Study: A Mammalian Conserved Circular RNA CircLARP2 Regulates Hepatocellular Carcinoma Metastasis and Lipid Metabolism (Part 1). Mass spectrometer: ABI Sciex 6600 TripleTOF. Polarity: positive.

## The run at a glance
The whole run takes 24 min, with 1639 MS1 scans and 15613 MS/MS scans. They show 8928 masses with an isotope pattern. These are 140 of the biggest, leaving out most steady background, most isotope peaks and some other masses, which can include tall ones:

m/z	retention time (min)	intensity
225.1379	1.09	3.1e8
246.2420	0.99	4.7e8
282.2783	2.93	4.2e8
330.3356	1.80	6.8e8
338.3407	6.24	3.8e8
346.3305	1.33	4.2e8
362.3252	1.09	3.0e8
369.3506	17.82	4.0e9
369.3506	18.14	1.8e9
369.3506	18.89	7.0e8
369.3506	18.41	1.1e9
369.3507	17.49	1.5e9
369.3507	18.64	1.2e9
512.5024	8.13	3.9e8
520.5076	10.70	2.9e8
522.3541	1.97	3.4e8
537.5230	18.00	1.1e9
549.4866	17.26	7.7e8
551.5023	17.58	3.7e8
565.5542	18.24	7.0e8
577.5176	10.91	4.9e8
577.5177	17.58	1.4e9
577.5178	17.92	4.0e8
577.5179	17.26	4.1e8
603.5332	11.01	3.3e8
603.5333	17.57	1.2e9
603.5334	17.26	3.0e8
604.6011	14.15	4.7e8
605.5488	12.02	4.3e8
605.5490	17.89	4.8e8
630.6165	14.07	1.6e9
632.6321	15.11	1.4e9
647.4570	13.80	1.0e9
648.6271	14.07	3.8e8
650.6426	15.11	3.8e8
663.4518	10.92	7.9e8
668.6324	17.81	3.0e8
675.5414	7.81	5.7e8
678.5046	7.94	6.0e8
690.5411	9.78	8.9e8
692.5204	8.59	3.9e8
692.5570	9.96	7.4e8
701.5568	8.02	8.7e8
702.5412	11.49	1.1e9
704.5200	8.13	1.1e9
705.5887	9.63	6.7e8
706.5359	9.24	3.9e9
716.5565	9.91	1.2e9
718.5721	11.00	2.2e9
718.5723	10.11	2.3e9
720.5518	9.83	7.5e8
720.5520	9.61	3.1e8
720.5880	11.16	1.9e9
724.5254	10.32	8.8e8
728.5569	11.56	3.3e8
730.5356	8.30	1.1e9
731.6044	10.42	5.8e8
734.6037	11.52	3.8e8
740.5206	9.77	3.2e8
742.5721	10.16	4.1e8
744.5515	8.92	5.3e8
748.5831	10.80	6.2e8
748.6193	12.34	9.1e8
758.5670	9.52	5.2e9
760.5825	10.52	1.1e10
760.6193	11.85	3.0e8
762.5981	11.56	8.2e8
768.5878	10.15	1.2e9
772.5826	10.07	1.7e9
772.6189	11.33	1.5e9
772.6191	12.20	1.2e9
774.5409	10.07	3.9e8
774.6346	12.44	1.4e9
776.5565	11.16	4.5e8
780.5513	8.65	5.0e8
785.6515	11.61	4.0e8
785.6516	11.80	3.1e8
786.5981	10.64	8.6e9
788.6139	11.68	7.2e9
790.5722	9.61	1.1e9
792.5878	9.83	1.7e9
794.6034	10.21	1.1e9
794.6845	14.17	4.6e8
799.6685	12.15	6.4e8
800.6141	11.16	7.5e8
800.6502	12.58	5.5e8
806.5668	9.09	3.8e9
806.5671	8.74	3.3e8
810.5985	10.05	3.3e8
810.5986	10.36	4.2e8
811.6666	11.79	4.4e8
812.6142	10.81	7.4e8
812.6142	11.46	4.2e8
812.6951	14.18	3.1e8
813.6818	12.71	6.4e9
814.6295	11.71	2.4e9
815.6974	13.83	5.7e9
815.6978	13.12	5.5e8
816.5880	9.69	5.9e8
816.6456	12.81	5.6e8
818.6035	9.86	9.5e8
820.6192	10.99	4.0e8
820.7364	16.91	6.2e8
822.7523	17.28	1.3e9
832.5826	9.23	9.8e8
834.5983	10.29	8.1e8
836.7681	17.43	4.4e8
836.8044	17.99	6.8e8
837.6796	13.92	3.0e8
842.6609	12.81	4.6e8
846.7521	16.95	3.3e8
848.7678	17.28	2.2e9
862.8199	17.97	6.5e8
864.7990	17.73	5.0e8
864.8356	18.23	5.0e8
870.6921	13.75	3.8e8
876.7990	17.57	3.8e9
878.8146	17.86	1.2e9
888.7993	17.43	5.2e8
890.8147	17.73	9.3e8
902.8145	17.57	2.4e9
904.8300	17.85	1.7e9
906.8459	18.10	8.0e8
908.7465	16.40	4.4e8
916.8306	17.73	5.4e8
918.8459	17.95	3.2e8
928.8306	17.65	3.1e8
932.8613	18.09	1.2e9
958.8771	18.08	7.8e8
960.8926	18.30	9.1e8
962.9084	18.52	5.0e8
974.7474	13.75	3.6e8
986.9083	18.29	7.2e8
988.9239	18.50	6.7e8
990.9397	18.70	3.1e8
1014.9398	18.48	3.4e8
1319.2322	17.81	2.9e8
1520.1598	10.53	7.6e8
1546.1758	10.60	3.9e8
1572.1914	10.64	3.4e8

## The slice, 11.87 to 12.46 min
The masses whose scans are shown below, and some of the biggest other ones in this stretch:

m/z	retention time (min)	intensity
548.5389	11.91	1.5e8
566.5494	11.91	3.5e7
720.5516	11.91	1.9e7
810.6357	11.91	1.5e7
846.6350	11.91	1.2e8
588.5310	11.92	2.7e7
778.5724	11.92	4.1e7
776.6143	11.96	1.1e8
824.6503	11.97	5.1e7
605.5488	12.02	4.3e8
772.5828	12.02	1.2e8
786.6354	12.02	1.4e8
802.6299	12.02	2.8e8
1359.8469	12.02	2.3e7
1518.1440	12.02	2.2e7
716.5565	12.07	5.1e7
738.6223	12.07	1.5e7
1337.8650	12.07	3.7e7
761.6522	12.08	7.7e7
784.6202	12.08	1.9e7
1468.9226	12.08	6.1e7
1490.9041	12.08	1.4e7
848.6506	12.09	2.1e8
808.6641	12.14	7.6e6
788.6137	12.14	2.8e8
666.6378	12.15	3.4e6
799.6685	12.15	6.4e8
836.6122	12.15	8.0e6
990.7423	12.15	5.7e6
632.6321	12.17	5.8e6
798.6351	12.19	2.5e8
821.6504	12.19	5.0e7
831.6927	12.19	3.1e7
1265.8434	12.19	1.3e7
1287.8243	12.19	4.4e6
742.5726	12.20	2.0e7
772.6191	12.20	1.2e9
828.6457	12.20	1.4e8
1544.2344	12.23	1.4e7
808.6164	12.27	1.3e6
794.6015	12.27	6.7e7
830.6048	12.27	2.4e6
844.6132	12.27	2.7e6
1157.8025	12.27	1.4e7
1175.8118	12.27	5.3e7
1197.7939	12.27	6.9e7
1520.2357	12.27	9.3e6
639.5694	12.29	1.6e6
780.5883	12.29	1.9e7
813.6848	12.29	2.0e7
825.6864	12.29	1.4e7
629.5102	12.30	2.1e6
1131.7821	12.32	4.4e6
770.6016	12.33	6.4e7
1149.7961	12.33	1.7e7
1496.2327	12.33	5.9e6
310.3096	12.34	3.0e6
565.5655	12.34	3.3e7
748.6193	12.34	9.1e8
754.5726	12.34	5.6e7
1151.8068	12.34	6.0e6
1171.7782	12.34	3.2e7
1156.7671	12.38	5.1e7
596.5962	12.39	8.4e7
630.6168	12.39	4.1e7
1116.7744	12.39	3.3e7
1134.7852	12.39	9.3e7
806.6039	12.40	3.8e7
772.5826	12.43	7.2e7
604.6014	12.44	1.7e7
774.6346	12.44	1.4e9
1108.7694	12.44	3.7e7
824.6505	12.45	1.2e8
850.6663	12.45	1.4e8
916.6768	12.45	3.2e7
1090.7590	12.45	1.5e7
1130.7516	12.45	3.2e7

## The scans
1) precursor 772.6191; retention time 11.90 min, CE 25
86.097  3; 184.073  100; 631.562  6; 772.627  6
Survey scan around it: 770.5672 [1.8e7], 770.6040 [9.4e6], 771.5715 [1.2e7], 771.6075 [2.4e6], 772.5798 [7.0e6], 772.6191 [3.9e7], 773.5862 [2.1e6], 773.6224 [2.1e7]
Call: [M+H]+ of PC O-36:2, C44H86NO7P. (p = 0.96)

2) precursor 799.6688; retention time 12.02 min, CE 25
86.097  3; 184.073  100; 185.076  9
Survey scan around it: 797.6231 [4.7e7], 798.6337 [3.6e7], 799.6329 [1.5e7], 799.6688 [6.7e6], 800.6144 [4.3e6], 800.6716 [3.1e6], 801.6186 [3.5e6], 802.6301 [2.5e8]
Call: [M+H]+ of SM 41:2;O2, C46H91N2O6P. (p = 0.99)

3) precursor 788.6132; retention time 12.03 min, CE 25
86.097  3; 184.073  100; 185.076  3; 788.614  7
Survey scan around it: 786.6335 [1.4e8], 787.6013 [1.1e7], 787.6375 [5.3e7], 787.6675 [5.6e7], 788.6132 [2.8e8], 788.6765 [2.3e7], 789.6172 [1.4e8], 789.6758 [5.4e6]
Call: Ion C44H87NO8P+, likely [M+H]+ of C44H86NO8P; structure open. (p = 0.99)

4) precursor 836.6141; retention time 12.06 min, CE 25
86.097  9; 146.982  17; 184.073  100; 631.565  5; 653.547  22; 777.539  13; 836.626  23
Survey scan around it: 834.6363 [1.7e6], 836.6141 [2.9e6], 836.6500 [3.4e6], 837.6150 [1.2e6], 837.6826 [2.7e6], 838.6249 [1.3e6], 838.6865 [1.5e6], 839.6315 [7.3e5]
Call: Composition C46H88NNaO8P+; not identified further. (p = 0.96) Class: Glycerophospholipids. Another ion of the same compound would help confirm this.

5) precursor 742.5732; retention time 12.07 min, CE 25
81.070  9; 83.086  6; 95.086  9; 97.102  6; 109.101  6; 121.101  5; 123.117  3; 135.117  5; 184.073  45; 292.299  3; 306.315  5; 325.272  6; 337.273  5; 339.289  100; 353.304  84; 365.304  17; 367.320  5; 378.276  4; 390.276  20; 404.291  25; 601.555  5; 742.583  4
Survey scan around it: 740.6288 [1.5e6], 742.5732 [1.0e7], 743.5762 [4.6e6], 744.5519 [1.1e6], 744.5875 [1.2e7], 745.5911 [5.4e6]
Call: Peaks explained: 353.304 C22H41O3+, 339.289 C21H39O3+, 184.073 C5H15NO4P+. Composition C42H81NO7P+; not identified further. (p = 0.97) Class: Glycerophospholipids.

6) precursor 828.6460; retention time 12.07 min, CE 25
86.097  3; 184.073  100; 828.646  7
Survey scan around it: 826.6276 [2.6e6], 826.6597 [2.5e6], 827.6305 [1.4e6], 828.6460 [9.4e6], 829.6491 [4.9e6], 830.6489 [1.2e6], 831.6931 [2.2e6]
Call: Tentative composition C47H91NO8P+.

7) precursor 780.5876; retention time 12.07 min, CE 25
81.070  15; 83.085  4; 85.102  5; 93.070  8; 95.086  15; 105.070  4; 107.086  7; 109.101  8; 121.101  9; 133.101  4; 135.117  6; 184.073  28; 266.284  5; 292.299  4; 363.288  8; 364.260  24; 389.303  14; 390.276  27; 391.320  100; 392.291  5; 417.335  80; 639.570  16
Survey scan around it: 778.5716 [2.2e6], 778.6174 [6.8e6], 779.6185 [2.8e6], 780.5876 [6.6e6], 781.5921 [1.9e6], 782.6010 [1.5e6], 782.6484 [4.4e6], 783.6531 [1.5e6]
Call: Peaks explained: 417.335 C27H45O3+, 391.320 C25H43O3+, 184.073 C5H15NO4P+. Composition C45H83NO7P+; not identified further. (p = 1.00)

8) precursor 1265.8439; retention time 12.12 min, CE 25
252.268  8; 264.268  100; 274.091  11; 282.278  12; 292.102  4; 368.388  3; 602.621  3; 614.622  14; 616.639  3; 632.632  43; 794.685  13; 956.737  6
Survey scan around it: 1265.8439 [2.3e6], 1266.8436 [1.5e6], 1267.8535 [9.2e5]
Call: Fragment formulas: 282.278 C18H36NO+, 274.091 C11H16NO7+, 264.268 C18H34N+, 252.268 C17H34N+. [M+H]+ of C65H120N2O21; a weak lead is GM3 d18:1/24:0, CCCCCCCCCCCCCC=CC(O)C(COC1OC(CO)C(OC2OC(CO)C(O)C(OC3(C(=O)O)CC(O)C(NC(C)=O)C(C(O)C(O)CO)O3)C2O)C(O)C1O)NC(=O)CCCCCCCCCCCCCCCCCCCCCCC or something close to it. (p = 0.64)

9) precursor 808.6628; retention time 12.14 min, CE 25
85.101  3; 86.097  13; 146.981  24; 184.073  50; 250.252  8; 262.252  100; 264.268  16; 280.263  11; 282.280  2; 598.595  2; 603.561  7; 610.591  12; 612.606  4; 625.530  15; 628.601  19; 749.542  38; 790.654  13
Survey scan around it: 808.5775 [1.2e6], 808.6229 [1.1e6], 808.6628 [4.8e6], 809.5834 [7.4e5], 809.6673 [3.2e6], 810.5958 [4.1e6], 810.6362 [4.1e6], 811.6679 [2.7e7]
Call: Mass differences fit H2O to 790.654, C6H12O6 to 628.601. Low-mass fragments fit 86.097 C5H12N+. No formula scored well. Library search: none.

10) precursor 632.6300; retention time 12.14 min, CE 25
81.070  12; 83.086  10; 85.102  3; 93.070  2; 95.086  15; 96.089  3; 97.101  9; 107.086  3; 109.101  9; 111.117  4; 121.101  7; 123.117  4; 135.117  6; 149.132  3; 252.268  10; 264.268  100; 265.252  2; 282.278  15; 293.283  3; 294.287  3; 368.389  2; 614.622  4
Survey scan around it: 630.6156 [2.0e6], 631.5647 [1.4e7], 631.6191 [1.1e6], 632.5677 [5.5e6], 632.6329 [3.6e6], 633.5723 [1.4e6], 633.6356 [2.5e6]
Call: Assigned ions: 282.278 C18H36NO+, 264.268 C18H34N+, 252.268 C17H34N+, 95.086 C7H11+, 83.086 C6H11+, 81.070 C6H9+. Ion C42H82NO2+, likely [M+H-H2O]+ of C42H83NO3; structure open. (p = 0.85) Class: Sphingolipids. The spectrum may be mixed.

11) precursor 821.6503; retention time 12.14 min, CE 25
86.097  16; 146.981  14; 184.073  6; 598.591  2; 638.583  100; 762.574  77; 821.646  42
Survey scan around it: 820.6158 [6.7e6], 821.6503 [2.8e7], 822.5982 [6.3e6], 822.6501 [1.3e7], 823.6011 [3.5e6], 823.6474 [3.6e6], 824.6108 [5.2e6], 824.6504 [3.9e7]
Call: Peaks explained: 146.981 C2H5NaO4P+, 86.097 C5H12N+. Composition C46H91N2NaO6P+; not identified further.

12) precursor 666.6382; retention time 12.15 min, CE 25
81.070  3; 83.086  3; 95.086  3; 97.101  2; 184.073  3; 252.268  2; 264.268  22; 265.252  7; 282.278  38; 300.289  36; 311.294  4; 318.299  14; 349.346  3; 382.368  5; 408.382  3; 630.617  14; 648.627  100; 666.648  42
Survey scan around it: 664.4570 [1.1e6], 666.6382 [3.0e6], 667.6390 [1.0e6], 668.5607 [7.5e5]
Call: Peaks explained: 382.368 C24H48NO2+, 265.252 C18H33O+, 264.268 C18H34N+. Composition C42H84NO4+; not identified further.

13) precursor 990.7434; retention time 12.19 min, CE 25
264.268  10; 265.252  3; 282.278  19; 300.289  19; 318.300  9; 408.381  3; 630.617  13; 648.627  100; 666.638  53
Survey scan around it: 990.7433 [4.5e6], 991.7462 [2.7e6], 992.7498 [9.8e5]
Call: Peaks explained: 666.638 C42H84NO4+, 318.300 C18H40NO3+, 282.278 C18H36NO+. Tentative composition C54H104NO14+.

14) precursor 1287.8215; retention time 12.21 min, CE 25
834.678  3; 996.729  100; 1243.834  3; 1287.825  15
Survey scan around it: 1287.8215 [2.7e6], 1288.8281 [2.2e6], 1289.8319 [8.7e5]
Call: Comes out with scan 8, and together they fit one molecule, C65H120N2O21, as [M+H]+ there and [M+Na]+ here. That would make the ion C65H120N2NaO21+.

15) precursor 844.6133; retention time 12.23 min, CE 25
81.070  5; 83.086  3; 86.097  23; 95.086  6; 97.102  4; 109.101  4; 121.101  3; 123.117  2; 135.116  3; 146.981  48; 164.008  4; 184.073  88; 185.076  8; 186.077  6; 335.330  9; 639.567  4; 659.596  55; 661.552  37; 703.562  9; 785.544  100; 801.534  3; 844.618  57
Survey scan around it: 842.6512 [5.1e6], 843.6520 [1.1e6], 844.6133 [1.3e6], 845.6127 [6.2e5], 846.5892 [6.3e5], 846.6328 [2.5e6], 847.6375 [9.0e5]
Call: Mass differences fit C3H9N to 785.544. Low-mass fragments fit 95.086 C7H11+, 86.097 C5H12N+, 81.070 C6H9+. No formula scored well. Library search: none.

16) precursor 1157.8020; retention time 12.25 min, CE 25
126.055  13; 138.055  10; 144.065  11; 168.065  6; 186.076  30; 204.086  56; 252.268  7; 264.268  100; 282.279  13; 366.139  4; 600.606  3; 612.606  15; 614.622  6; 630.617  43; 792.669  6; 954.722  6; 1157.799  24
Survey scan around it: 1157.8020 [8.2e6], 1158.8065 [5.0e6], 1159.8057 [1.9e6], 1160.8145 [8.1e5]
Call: Tentative composition C62H113N2O17+. Another ion of the same compound would help confirm this. (p = 0.75)

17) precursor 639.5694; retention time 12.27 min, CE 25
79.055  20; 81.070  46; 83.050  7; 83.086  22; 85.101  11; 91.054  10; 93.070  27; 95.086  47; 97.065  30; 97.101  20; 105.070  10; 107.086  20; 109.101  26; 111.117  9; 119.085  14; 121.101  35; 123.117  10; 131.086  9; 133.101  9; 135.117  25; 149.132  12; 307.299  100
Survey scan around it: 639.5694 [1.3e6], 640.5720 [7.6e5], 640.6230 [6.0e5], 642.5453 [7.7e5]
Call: Assigned product ions: 307.299 C21H39O+, 121.101 C9H13+, 97.065 C6H9O+, 95.086 C7H11+, 93.070 C7H9+, 81.070 C6H9+. Tentative composition C43H75O3+.

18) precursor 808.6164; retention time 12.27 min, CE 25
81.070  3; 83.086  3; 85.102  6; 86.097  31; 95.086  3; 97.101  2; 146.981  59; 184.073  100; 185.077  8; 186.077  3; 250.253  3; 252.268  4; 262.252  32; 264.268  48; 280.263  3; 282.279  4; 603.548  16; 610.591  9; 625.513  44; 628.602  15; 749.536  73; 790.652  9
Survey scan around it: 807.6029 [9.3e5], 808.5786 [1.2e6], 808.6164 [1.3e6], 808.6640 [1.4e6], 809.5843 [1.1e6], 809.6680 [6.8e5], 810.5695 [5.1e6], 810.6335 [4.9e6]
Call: Tentative composition C45H88NNaO7P+. Another ion of the same compound would help confirm this. (p = 0.89) The spectrum may be mixed.

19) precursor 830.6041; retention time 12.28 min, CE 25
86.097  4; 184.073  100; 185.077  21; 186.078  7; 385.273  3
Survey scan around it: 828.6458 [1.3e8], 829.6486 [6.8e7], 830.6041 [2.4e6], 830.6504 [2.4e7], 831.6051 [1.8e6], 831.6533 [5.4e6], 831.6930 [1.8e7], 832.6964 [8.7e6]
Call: Tentative composition C49H85NO7P+. The spectrum may be mixed.

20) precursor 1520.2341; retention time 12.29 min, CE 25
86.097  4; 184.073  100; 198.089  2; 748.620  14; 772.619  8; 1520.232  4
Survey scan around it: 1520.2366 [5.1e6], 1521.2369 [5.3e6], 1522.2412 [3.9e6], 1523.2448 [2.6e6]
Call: Probably PC O-35:1, C43H86NO7P, as [2M+H]+. Another ion of the same compound would help confirm this. (p = 0.83)

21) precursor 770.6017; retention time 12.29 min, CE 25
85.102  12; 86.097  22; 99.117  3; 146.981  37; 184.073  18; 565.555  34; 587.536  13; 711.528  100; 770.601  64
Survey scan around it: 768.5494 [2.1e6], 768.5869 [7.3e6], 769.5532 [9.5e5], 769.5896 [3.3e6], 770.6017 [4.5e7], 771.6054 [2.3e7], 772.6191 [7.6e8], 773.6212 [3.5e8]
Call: [M+Na]+ of PC O-34:0, C42H86NO7P. Another ion of the same compound would help confirm this. (p = 0.92)

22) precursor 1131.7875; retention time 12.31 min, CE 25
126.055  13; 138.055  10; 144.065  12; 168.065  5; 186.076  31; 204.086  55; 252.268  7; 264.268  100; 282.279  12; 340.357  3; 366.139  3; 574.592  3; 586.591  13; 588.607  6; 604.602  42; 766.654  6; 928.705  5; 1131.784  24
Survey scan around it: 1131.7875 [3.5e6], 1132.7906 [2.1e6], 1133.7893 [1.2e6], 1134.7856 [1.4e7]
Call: Low-mass fragments fit 168.065 C8H10NO3+, 144.065 C6H10NO3+, 138.055 C7H8NO2+, 126.055 C6H8NO2+. No formula scored well. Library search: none.

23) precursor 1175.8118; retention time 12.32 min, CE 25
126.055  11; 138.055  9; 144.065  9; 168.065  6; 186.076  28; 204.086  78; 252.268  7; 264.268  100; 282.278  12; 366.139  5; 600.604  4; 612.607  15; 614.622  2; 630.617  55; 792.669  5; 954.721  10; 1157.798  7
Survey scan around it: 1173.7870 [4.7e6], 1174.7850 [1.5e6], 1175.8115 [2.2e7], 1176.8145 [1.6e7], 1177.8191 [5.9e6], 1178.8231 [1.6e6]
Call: Peaks explained: 264.268 C18H34N+, 204.086 C8H14NO5+. [M+H]+ of C62H114N2O18; a weak lead is GA2 d18:1/24:1, CCCCCCCCC=CCCCCCCCCCCCCCC(=O)NC(COC1OC(CO)C(OC2OC(CO)C(OC3OC(CO)C(O)C(O)C3NC(C)=O)C(O)C2O)C(O)C1O)C(O)C=CCCCCCCCCCCCCC or something close to it. (p = 0.53). Class: Sphingolipids.
Chance of each structure for C62H114N2O18 [M+H]+:
0.11 GA2 d18:1/24:1, CCCCCCCCC=CCCCCCCCCCCCCCC(=O)NC(COC1OC(CO)C(OC2OC(CO)C(OC3OC(CO)C(O)C(O)C3NC(C)=O)C(O)C2O)C(O)C1O)C(O)C=CCCCCCCCCCCCCC
0.09 CCCCCCCCC=CCCCCCCCCCCCCCC(=O)NC(COC1OC(CO)C(OC2OC(CO)C(O)C(OC3OC(CO)C(O)C(O)C3NC(C)=O)C2O)C(O)C1O)C(O)C=CCCCCCCCCCCCCC
0.80 something else

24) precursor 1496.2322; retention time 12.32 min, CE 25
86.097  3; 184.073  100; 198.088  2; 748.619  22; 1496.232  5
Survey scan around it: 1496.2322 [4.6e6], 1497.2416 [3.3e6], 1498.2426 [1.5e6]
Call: Elutes with scan 21, and the two masses fit one molecule, C42H86NO7P, as [M+Na]+ there and [2M+H]+ here. Probably PC O-34:0, C42H86NO7P, as [2M+H]+. Another ion of the same compound would help confirm this. (p = 0.85)

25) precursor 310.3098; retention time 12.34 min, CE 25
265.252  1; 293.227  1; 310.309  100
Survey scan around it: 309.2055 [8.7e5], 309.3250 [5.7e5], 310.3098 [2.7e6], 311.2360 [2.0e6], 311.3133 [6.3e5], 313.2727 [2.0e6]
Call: Mass differences fit C2H7N to 265.252. Tentative composition C20H40NO+. Possibly formed in the source. (p = 0.89)

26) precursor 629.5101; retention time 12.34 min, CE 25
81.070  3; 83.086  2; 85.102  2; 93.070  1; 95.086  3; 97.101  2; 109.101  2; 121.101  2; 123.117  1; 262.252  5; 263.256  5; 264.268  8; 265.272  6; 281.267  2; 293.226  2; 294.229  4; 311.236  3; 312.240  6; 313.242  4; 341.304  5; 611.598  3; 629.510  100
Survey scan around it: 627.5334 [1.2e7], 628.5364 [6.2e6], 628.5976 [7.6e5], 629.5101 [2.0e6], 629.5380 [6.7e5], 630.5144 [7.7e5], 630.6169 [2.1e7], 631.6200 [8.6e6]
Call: Low-mass fragments fit 109.101 C8H13+, 97.101 C7H13+, 95.086 C7H11+, 85.102 C6H13+, 81.070 C6H9+. No formula scored well. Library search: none.

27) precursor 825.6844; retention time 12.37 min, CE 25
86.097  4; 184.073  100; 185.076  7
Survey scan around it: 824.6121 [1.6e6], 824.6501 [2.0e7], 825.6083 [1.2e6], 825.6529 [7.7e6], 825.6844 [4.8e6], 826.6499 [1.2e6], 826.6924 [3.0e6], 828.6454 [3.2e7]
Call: A weak lead: SM 43:3;O2, C48H93N2O6P, [M+H]+. (p = 0.66) The spectrum may be mixed.

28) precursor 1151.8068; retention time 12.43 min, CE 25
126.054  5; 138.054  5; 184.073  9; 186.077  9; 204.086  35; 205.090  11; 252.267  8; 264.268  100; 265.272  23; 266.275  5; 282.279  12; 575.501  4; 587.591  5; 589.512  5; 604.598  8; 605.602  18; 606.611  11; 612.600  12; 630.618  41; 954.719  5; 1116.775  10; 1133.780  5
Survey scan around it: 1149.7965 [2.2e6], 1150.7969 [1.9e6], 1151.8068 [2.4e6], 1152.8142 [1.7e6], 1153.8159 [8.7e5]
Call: Composition C60H115N2O18+; not identified further. Another ion of the same compound would help confirm this. (p = 0.90)

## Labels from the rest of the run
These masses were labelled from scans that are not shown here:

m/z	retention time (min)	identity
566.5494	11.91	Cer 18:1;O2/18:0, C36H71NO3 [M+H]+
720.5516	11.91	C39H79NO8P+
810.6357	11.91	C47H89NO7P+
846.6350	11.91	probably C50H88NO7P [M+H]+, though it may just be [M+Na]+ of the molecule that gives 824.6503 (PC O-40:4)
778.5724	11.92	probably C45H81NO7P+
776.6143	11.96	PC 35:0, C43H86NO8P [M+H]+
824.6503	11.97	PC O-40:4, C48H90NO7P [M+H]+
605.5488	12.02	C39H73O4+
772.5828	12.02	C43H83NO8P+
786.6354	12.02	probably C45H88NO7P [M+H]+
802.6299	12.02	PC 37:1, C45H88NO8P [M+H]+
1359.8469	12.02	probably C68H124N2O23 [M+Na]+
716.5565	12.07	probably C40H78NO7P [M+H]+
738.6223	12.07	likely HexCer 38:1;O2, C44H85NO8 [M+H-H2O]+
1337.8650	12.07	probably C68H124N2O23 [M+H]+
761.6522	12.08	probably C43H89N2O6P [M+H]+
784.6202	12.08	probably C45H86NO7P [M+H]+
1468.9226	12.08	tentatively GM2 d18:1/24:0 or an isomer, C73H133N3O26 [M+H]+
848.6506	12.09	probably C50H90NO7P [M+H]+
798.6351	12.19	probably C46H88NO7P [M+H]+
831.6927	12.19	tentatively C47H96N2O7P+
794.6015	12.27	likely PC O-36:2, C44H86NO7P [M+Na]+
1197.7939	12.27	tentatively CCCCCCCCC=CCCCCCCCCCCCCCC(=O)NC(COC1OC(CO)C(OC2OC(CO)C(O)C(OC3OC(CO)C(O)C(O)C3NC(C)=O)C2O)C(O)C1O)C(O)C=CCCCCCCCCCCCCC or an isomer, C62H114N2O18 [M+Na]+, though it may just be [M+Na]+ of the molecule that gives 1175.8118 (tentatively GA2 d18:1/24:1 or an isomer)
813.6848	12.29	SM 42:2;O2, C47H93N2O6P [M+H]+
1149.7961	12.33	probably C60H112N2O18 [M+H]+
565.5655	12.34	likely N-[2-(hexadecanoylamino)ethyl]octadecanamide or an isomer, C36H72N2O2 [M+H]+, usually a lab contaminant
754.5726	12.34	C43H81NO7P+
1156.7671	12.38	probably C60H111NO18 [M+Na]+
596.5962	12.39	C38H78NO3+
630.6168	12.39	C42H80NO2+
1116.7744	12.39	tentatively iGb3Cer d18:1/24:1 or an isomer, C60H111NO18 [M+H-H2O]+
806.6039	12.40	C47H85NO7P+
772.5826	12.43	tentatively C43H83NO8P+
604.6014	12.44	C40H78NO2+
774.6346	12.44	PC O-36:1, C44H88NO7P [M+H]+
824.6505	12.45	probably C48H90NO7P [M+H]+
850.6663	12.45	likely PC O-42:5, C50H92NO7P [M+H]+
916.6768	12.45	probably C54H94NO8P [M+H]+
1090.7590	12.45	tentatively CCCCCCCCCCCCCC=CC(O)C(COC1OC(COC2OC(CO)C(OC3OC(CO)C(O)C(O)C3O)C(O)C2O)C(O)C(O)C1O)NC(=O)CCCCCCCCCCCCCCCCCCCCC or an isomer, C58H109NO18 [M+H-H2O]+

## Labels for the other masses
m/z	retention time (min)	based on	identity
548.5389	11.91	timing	probably [M+H-H2O]+ of the molecule that gives 566.5494 (Cer 18:1;O2/18:0)
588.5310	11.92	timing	probably [M+Na]+ of the molecule that gives 566.5494 (Cer 18:1;O2/18:0)
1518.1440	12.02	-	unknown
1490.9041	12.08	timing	probably [M+Na]+ of the molecule that gives 1468.9226 (tentatively GM2 d18:1/24:0 or an isomer)
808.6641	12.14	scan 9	unknown
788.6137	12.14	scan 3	probably C44H86NO8P [M+H]+
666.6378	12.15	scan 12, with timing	C42H84NO4+, probably an in-source fragment of the molecule that gives 990.7423 (tentatively C54H104NO14+)
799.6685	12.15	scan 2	SM 41:2;O2, C46H91N2O6P [M+H]+
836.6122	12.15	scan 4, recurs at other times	probably C46H88NNaO8P+ (perhaps background, or a peak's tail)
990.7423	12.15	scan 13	tentatively C54H104NO14+
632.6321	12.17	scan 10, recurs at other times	probably C42H83NO3 [M+H-H2O]+ (the spectrum may be mixed) (perhaps background, or a peak's tail)
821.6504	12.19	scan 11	probably C46H91N2NaO6P+
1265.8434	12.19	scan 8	tentatively GM3 d18:1/24:0 or an isomer, C65H120N2O21 [M+H]+
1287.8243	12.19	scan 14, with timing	probably [M+Na]+ of the molecule that gives 1265.8434 (tentatively GM3 d18:1/24:0 or an isomer)
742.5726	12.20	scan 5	C42H81NO7P+
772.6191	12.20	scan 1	PC O-36:2, C44H86NO7P [M+H]+
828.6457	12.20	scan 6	tentatively C47H91NO8P+
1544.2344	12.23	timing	probably [2M+H]+ of the molecule that gives 772.6191 (PC O-36:2)
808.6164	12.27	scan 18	tentatively C45H88NNaO7P+ (the spectrum may be mixed)
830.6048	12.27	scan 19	tentatively C49H85NO7P+ (the spectrum may be mixed)
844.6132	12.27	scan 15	unknown
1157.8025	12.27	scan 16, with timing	probably [M+H-H2O]+ of the molecule that gives 1175.8118 (tentatively GA2 d18:1/24:1 or an isomer)
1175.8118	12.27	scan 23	tentatively GA2 d18:1/24:1 or an isomer, C62H114N2O18 [M+H]+
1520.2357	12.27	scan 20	likely PC O-35:1, C43H86NO7P [2M+H]+
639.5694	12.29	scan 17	tentatively C43H75O3+
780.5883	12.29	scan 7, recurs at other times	C45H83NO7P+ (perhaps background, or a peak's tail)
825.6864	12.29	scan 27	tentatively SM 43:3;O2, C48H93N2O6P [M+H]+ (the spectrum may be mixed)
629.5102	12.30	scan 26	unknown
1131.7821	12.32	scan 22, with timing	probably [M+H-H2O]+ of the molecule that gives 1149.7961 (C60H112N2O18)
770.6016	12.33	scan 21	likely PC O-34:0, C42H86NO7P [M+Na]+
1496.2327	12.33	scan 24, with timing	probably [2M+H]+ of the molecule that gives 770.6016 (likely PC O-34:0)
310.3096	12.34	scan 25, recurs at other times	tentatively C20H40NO+ (perhaps background, or a peak's tail)
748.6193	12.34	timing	probably [M+H]+ of the molecule that gives 770.6016 (likely PC O-34:0)
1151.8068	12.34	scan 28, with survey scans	probably an isotope peak of 1149.7961, and not the ion that its scan alone suggests
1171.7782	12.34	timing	probably [M+Na]+ of the molecule that gives 1149.7961 (C60H112N2O18)
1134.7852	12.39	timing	probably [M+H]+ of the molecule that gives 1116.7744 (tentatively iGb3Cer d18:1/24:1 or an isomer)
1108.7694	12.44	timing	probably [M+H]+ of the molecule that gives 1090.7590 (C58H109NO18)
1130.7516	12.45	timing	probably [M+Na]+ of the molecule that gives 1090.7590 (C58H109NO18)

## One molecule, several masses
- At 11.91 min, 3 masses probably come from one molecule, Cer 18:1;O2/18:0 (C36H71NO3): 566.5494 [M+H]+, 588.5310 [M+Na]+ and 548.5389 [M+H-H2O]+.
- At 12.08 min, 2 masses probably come from one molecule, tentatively GM2 d18:1/24:0 or an isomer (C73H133N3O26): 1468.9226 [M+H]+ and 1490.9041 [M+Na]+.
- At 12.19 min, 2 masses probably come from one molecule, tentatively GM3 d18:1/24:0 or an isomer (C65H120N2O21): 1265.8434 [M+H]+ and 1287.8243 [M+Na]+.
- At 12.20 min, 2 masses probably come from one molecule, PC O-36:2 (C44H86NO7P): 772.6191 [M+H]+ and 1544.2344 [2M+H]+.
- At 12.27 min, 2 masses probably come from one molecule, tentatively GA2 d18:1/24:1 or an isomer (C62H114N2O18): 1175.8118 [M+H]+ and 1157.8025 [M+H-H2O]+.
- At 12.33 min, 3 masses probably come from one molecule, likely PC O-34:0 (C42H86NO7P): 770.6016 [M+Na]+, 748.6193 [M+H]+ and 1496.2327 [2M+H]+.
- At 12.33 min, 3 masses probably come from one molecule, C60H112N2O18: 1149.7961 [M+H]+, 1171.7782 [M+Na]+ and 1131.7821 [M+H-H2O]+.
- At 12.39 min, 2 masses probably come from one molecule, tentatively iGb3Cer d18:1/24:1 or an isomer (C60H111NO18): 1116.7744 [M+H-H2O]+ and 1134.7852 [M+H]+.
- At 12.45 min, 3 masses probably come from one molecule, tentatively CCCCCCCCCCCCCC=CC(O)C(COC1OC(COC2OC(CO)C(OC3OC(CO)C(O)C(O)C3O)C(O)C2O)C(O)C(O)C1O)NC(=O)CCCCCCCCCCCCCCCCCCCCC or an isomer (C58H109NO18): 1090.7590 [M+H-H2O]+, 1108.7694 [M+H]+ and 1130.7516 [M+Na]+.